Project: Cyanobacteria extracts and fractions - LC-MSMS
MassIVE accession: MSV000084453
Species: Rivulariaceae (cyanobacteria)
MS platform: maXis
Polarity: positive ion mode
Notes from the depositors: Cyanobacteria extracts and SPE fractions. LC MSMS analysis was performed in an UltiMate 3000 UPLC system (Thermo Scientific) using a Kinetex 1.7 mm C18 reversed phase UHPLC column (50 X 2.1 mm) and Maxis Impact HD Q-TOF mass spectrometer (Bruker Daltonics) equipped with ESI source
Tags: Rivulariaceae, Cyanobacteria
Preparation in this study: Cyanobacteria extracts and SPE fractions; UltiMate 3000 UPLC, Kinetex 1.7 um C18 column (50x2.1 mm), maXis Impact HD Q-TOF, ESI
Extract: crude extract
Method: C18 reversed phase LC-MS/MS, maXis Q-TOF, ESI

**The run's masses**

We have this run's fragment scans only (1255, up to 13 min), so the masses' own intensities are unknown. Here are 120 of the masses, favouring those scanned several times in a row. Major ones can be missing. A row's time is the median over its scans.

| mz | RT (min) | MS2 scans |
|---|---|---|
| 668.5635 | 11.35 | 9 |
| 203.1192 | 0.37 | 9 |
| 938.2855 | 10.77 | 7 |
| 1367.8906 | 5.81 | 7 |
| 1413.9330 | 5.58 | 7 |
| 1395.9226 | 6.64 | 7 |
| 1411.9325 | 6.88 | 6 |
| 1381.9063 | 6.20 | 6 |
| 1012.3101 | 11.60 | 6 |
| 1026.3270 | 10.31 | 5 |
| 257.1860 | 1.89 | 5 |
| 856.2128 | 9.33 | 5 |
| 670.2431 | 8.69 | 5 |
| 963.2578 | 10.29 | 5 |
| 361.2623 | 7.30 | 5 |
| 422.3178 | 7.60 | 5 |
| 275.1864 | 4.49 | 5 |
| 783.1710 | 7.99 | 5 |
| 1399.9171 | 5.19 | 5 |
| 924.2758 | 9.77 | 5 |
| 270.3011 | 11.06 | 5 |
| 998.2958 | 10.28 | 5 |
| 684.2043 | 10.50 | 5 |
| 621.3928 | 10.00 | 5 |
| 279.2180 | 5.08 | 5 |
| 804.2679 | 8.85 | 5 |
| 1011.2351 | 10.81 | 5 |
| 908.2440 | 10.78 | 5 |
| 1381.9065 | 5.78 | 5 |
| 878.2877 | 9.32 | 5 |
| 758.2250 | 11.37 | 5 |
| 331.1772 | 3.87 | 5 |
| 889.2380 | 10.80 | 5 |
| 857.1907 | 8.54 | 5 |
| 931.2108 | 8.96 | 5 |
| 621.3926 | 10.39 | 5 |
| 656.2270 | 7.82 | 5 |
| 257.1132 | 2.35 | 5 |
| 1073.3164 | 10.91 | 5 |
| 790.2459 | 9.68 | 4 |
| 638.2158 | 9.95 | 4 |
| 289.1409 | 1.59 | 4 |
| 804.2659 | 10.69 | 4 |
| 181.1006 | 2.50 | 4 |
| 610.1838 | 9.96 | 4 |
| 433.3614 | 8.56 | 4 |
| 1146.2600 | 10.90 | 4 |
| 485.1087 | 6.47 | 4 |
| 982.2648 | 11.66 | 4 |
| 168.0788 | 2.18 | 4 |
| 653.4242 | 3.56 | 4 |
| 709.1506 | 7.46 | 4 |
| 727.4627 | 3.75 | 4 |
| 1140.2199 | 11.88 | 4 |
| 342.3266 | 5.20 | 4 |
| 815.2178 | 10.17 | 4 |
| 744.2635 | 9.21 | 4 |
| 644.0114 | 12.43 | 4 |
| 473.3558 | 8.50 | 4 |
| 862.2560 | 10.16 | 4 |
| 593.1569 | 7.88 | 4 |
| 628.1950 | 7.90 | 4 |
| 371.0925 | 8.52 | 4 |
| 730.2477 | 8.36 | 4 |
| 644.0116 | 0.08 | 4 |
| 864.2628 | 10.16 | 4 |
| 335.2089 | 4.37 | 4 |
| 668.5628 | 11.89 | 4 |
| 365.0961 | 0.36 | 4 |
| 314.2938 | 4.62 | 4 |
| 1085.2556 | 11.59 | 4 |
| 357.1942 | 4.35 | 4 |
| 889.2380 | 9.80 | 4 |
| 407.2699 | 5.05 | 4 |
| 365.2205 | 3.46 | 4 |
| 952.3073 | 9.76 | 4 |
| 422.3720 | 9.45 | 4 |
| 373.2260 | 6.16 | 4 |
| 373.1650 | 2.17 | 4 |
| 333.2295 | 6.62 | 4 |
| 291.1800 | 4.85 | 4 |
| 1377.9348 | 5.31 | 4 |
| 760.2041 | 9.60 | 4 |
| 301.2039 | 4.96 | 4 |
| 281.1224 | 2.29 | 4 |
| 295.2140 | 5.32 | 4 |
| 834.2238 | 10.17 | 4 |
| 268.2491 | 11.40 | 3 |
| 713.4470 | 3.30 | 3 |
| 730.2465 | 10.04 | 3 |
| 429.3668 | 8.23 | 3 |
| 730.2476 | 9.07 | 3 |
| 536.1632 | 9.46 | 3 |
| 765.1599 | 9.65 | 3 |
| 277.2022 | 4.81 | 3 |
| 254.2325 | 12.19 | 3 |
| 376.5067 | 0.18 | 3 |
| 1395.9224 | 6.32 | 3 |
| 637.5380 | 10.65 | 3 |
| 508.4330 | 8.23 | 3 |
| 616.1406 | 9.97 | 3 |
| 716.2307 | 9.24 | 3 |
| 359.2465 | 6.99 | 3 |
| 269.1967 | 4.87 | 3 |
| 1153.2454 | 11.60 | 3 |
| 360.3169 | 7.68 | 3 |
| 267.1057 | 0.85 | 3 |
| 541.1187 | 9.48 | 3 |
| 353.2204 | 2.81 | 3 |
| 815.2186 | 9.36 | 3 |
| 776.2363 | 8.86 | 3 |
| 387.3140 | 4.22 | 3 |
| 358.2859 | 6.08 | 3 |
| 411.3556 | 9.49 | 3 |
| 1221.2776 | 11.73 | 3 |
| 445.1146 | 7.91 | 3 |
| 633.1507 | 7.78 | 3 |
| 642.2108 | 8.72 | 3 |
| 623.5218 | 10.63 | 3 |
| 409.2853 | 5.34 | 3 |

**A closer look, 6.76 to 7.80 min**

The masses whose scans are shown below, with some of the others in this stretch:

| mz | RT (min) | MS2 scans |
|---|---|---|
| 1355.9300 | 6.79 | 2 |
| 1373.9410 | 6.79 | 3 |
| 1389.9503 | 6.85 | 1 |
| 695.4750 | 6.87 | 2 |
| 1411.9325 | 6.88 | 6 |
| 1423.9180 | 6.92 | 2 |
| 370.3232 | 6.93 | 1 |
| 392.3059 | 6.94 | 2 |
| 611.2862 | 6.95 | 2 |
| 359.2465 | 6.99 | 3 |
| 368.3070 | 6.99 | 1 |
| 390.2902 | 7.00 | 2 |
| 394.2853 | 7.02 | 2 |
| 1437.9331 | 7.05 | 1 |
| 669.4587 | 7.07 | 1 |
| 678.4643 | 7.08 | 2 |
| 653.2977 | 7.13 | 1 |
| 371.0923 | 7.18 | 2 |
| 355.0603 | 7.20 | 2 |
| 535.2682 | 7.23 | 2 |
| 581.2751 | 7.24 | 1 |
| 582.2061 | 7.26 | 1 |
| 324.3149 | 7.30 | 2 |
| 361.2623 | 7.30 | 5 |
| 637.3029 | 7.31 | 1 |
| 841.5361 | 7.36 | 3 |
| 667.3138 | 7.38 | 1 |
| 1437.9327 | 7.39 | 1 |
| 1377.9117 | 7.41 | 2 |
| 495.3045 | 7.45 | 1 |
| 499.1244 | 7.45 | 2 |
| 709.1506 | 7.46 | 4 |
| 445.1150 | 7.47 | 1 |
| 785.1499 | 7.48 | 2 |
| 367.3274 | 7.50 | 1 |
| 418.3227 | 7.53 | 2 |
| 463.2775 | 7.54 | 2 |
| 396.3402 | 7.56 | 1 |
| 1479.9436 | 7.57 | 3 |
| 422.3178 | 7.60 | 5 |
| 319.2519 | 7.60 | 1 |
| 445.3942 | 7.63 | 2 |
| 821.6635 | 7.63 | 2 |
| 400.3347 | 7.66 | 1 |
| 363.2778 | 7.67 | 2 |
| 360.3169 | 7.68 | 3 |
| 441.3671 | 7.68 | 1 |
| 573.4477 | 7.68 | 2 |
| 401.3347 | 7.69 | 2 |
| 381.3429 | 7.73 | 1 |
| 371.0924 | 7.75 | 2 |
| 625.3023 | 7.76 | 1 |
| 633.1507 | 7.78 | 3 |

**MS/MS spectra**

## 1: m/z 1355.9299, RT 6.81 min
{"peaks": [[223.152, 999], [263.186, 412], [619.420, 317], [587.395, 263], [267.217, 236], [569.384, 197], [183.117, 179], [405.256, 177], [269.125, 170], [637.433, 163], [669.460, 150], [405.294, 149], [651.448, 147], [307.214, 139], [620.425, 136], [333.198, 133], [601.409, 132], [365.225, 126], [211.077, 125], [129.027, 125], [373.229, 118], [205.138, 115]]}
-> Composition C74H131O21+; not identified further. Much of the strong signal is not assigned to this ion.

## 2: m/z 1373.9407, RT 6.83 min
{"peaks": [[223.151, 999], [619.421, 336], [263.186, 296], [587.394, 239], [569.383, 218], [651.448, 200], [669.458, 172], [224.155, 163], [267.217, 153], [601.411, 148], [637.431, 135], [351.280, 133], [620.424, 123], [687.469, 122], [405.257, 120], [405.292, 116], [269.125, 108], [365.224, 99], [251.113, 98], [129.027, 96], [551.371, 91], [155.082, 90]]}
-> Likely Symplocolide A, COC1CC(O)CC(=O)OC(C(C)C(O)C(C)CCC2CC(OC)CC(C)O2)C(C)C(O)CC(O)C(C)C(OC)CC2CC=CC(CC(OC)CC(O)CC(=O)OC(C(C)C(O)C(C)CCC3CC(OC)CC(C)O3)C(C)C(O)CC(O)C(C)C(OC)CC3CC=CC(C1)O3)O2 (C74H132O22, [M+H]+). Much of the strong signal is not assigned to this ion.

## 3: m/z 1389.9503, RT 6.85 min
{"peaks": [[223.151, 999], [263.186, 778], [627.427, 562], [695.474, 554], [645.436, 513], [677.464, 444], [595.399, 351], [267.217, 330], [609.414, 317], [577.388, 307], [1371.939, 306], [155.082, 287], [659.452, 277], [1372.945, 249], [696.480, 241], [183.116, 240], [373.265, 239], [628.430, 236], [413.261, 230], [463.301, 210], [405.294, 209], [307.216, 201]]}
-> Composition C78H133O20+; not identified further. Much of the strong signal is not assigned to this ion.

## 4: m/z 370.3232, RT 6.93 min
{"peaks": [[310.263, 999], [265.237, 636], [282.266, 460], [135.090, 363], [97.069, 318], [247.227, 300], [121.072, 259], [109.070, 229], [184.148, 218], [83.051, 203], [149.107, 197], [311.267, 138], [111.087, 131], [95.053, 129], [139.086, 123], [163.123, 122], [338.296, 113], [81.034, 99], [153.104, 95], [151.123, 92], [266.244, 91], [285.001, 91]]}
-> Mass differences fit CH4O to 338.296. By mass alone: 151.123 C9H15N2+, 81.034 C5H5O+. No confident formula. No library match.

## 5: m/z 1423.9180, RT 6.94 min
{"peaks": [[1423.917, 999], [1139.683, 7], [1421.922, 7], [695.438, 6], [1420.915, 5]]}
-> Tentative composition C75H132NaO23+. Another ion of the same compound would help confirm this.

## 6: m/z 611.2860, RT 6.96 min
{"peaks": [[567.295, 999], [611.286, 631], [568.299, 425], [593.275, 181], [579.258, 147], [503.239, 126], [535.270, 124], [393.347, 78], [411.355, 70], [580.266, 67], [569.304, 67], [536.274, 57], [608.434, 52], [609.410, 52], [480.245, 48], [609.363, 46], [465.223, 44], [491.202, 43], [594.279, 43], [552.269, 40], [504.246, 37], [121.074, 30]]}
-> Likely formula C35H38N4O6 ([M+H]+, ion C35H39N4O6+).
Candidates for C35H38N4O6 [M+H]+, with the chance of each:
CCC1c2cc3[nH]c4c(c3C)C(=O)C(C(=O)O)c4c3nc(cc4[nH]c(cc(n2)C1C)c(C(C)=O)c4C)C(C)C3CCC(=O)OC (23%)
not listed (77%)
Assigned peaks:
611.286 C35H39N4O6+ (precursor)
593.275 C35H37N4O5+
579.258 C34H35N4O5+
567.295 C34H39N4O4+
535.270 C33H35N4O3+
465.223 C28H33O6+

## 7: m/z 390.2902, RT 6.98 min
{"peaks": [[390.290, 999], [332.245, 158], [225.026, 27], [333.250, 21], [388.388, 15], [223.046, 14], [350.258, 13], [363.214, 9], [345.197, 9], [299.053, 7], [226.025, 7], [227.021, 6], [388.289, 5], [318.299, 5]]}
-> Tentative formulas, best first: C20H40NO6+, score 0.10. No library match.

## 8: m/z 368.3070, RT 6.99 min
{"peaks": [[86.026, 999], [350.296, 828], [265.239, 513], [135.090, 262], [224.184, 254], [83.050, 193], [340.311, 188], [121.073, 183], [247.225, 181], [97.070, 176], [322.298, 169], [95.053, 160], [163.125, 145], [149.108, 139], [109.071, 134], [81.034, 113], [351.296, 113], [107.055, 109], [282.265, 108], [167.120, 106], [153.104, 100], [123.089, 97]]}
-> Mass differences fit CO to 340.311, CH2O2 to 322.298. By mass alone: 83.050 C5H7O+, 81.034 C5H5O+. No confident formula. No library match.

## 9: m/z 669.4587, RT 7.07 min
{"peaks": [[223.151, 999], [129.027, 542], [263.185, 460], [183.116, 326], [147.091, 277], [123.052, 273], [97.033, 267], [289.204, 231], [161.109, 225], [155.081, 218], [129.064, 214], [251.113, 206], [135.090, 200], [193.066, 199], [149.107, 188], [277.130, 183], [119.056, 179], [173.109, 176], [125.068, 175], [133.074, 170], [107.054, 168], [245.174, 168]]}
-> By mass alone: 149.107 C9H13N2+, 147.091 C9H11N2+. No confident formula. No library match.

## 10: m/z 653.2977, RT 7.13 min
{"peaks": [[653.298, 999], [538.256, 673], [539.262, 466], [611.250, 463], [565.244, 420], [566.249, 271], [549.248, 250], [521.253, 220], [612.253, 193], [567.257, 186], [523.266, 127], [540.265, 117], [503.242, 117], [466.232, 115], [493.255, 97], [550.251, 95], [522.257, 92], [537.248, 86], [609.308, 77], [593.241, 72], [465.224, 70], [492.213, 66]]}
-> Likely formula C37H40N4O7 ([M+H]+, ion C37H41N4O7+).
Assigned peaks:
653.298 C37H41N4O7+ (precursor)
611.250 C34H35N4O7+
609.308 C36H41N4O5+
593.241 C34H33N4O6+
567.257 C33H35N4O5+
566.249 C35H36NO6+
565.244 C33H33N4O5+
549.248 C33H33N4O4+
537.248 C32H33N4O4+
466.232 C26H32N3O5+

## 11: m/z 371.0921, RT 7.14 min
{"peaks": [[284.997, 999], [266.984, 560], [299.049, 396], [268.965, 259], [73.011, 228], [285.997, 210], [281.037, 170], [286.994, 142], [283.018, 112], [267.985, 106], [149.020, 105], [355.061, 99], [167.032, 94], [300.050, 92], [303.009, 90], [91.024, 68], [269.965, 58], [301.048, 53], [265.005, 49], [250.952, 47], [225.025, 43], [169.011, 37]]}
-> Reads as iron adduct ion (FeC14H23N2O6+). This scan alone may not settle the call.

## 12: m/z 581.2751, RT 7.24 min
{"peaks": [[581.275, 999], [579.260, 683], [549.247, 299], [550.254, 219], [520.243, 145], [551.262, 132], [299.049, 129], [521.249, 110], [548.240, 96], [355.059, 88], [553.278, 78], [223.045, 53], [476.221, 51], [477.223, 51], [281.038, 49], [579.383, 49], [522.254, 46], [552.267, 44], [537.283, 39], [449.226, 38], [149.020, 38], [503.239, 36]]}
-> Tentative composition C31H42NaO9+.
Assigned peaks:
581.275 C31H42NaO9+ (precursor)
553.278 C30H42NaO8+
551.262 C30H40NaO8+
549.247 C30H38NaO8+
537.283 C30H42NaO7+
521.249 C29H38NaO7+
449.226 C26H34NaO5+
223.045 C7H11O8+
149.020 C6H6NaO3+

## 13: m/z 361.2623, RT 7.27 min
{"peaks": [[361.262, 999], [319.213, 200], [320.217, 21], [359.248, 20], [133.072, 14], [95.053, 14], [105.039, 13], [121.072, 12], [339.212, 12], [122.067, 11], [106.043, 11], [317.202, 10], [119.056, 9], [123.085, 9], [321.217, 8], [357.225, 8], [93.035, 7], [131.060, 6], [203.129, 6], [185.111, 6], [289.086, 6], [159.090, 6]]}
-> Mass differences fit C3H6 to 319.213. Tentative formulas, best first: C19H37O6+, score 0.15. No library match.

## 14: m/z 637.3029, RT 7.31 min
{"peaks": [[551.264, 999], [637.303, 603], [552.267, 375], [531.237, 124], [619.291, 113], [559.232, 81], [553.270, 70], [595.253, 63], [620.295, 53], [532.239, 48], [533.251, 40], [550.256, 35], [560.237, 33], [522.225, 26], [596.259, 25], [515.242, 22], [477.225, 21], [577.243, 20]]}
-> No confident formula. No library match.

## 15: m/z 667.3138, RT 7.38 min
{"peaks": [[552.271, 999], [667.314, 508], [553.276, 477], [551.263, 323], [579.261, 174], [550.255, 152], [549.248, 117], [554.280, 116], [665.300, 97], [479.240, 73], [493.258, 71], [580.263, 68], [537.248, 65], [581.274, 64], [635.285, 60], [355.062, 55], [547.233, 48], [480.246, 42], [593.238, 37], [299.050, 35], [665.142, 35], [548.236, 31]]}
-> Likely formula C38H42N4O7 ([M+H]+, ion C38H43N4O7+).
Assigned peaks:
667.314 C38H43N4O7+ (precursor)
635.285 C37H39N4O6+
581.274 C34H37N4O5+
579.261 C34H35N4O5+
551.263 C33H35N4O4+
549.248 C33H33N4O4+
547.233 C33H31N4O4+
537.248 C32H33N4O4+
480.246 C27H34N3O5+

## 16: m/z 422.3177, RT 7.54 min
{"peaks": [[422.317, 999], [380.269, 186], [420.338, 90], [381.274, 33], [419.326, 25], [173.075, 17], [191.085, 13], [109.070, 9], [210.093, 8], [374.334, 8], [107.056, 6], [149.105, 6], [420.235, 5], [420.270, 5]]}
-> Tentative composition C27H40N3O+. This scan alone may not settle the call.
Assigned peaks:
422.317 C27H40N3O+ (precursor)
380.269 C24H34N3O+
191.085 C15H11+

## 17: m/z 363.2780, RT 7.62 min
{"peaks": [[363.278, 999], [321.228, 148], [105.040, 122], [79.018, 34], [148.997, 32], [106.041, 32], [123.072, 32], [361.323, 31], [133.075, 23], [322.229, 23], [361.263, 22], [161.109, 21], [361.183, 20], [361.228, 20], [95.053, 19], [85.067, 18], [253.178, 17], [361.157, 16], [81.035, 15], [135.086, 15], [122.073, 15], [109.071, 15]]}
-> Mass differences fit C3H6 to 321.228. By mass alone: 79.018 C5H3O+. No confident formula. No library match.

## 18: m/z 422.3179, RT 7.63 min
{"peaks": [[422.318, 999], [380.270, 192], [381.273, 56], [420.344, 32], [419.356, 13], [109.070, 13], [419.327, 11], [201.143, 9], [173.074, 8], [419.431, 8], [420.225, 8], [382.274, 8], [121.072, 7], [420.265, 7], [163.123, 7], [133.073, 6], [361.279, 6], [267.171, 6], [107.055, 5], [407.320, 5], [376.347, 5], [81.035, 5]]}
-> Tentative composition C27H40N3O+. This scan alone may not settle the call.
Assigned peaks:
422.318 C27H40N3O+ (precursor)
380.270 C24H34N3O+

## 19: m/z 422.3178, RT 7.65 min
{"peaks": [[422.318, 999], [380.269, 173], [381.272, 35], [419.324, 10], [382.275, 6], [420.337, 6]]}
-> Tentative composition C27H40N3O+.
Assigned peaks:
422.318 C27H40N3O+ (precursor)
380.269 C24H34N3O+

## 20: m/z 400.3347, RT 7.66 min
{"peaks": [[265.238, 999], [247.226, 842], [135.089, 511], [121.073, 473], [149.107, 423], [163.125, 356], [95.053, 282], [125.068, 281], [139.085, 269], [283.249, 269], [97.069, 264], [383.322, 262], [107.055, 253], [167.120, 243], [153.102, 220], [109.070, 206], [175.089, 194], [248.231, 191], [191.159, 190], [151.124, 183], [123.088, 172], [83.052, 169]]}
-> By mass alone: 151.124 C9H15N2+. No confident formula. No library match.

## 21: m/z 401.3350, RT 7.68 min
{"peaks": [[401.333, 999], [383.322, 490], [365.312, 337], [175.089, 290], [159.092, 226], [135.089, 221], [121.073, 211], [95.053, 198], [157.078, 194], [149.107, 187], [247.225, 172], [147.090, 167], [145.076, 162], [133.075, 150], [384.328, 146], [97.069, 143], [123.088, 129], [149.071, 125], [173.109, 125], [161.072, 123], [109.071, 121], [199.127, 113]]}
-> Mass differences fit H2O to 383.322, 2 H2O to 365.312. No confident formula. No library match.

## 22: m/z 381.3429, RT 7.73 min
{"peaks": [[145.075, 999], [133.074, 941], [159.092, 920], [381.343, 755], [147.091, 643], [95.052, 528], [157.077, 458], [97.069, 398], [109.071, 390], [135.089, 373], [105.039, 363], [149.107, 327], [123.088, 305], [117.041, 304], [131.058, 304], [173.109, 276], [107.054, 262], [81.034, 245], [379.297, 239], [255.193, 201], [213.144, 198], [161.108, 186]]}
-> By mass alone: 81.034 C5H5O+. No confident formula. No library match.

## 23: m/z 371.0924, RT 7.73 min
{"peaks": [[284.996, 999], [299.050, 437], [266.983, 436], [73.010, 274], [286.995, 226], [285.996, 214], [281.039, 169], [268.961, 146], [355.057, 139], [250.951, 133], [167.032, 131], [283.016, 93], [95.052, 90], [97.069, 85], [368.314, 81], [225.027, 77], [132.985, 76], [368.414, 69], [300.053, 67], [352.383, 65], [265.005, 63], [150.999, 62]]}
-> Reads as iron adduct ion (FeC14H23N2O6+). This scan alone may not settle the call.

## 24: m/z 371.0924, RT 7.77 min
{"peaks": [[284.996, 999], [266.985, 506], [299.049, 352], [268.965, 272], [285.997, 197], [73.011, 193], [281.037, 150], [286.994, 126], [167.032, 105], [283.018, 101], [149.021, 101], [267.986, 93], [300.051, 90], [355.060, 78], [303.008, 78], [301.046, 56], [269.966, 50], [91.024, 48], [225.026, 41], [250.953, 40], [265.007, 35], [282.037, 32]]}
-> Reads as iron adduct ion (FeC14H23N2O6+). This scan alone may not settle the call.

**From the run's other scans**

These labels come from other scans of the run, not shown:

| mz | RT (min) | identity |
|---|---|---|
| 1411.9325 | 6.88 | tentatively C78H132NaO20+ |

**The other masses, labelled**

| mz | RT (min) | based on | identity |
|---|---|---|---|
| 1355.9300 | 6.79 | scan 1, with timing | probably [M+H-H2O]+ of the molecule that gives 1373.9410 (likely Symplocolide A) |
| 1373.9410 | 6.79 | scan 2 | likely Symplocolide A, C74H132O22 [M+H]+ (the spectrum may be mixed) |
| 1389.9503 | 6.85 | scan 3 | probably C78H133O20+ (the spectrum may be mixed) |
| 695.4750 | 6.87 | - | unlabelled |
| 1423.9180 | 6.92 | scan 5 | tentatively C75H132NaO23+ |
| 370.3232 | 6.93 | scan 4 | unlabelled |
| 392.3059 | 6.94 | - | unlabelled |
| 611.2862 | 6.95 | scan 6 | probably C35H38N4O6 [M+H]+ |
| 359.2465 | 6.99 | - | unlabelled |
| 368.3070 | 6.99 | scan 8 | unlabelled |
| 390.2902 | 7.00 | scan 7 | unlabelled |
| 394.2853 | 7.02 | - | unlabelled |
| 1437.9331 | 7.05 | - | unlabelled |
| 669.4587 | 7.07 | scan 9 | unlabelled |
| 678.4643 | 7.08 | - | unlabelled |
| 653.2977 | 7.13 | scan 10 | probably C37H40N4O7 [M+H]+ |
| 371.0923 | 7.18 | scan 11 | probably an iron adduct ion |
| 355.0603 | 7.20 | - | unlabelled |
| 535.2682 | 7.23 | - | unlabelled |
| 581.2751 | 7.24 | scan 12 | tentatively C31H42NaO9+ |
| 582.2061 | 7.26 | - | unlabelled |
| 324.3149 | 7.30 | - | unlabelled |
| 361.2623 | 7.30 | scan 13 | unlabelled |
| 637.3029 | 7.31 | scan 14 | unlabelled |
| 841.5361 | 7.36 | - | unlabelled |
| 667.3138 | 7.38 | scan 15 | probably C38H42N4O7 [M+H]+ |
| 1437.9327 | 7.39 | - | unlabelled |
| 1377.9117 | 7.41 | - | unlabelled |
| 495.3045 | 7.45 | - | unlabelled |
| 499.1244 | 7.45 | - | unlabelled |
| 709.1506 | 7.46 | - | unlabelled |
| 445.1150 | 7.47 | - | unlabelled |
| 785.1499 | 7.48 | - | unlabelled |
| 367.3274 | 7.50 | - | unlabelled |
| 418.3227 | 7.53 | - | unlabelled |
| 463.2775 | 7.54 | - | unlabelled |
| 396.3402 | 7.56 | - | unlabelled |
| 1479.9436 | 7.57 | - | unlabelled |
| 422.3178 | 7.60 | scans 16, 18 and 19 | tentatively C27H40N3O+ |
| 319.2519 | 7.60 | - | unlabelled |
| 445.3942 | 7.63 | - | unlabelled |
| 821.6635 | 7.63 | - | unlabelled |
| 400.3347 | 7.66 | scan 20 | unlabelled |
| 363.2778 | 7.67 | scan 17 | unlabelled |
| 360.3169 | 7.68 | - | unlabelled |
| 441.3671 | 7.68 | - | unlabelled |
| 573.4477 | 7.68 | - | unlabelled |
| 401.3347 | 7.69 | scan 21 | unlabelled |
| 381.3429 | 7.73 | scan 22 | unlabelled |
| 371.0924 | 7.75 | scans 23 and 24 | probably an iron adduct ion |
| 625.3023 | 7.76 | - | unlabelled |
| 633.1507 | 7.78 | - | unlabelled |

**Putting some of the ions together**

- At 6.79 min, 2 masses probably come from one molecule, likely Symplocolide A (C74H132O22): 1373.9410 [M+H]+ and 1355.9300 [M+H-H2O]+.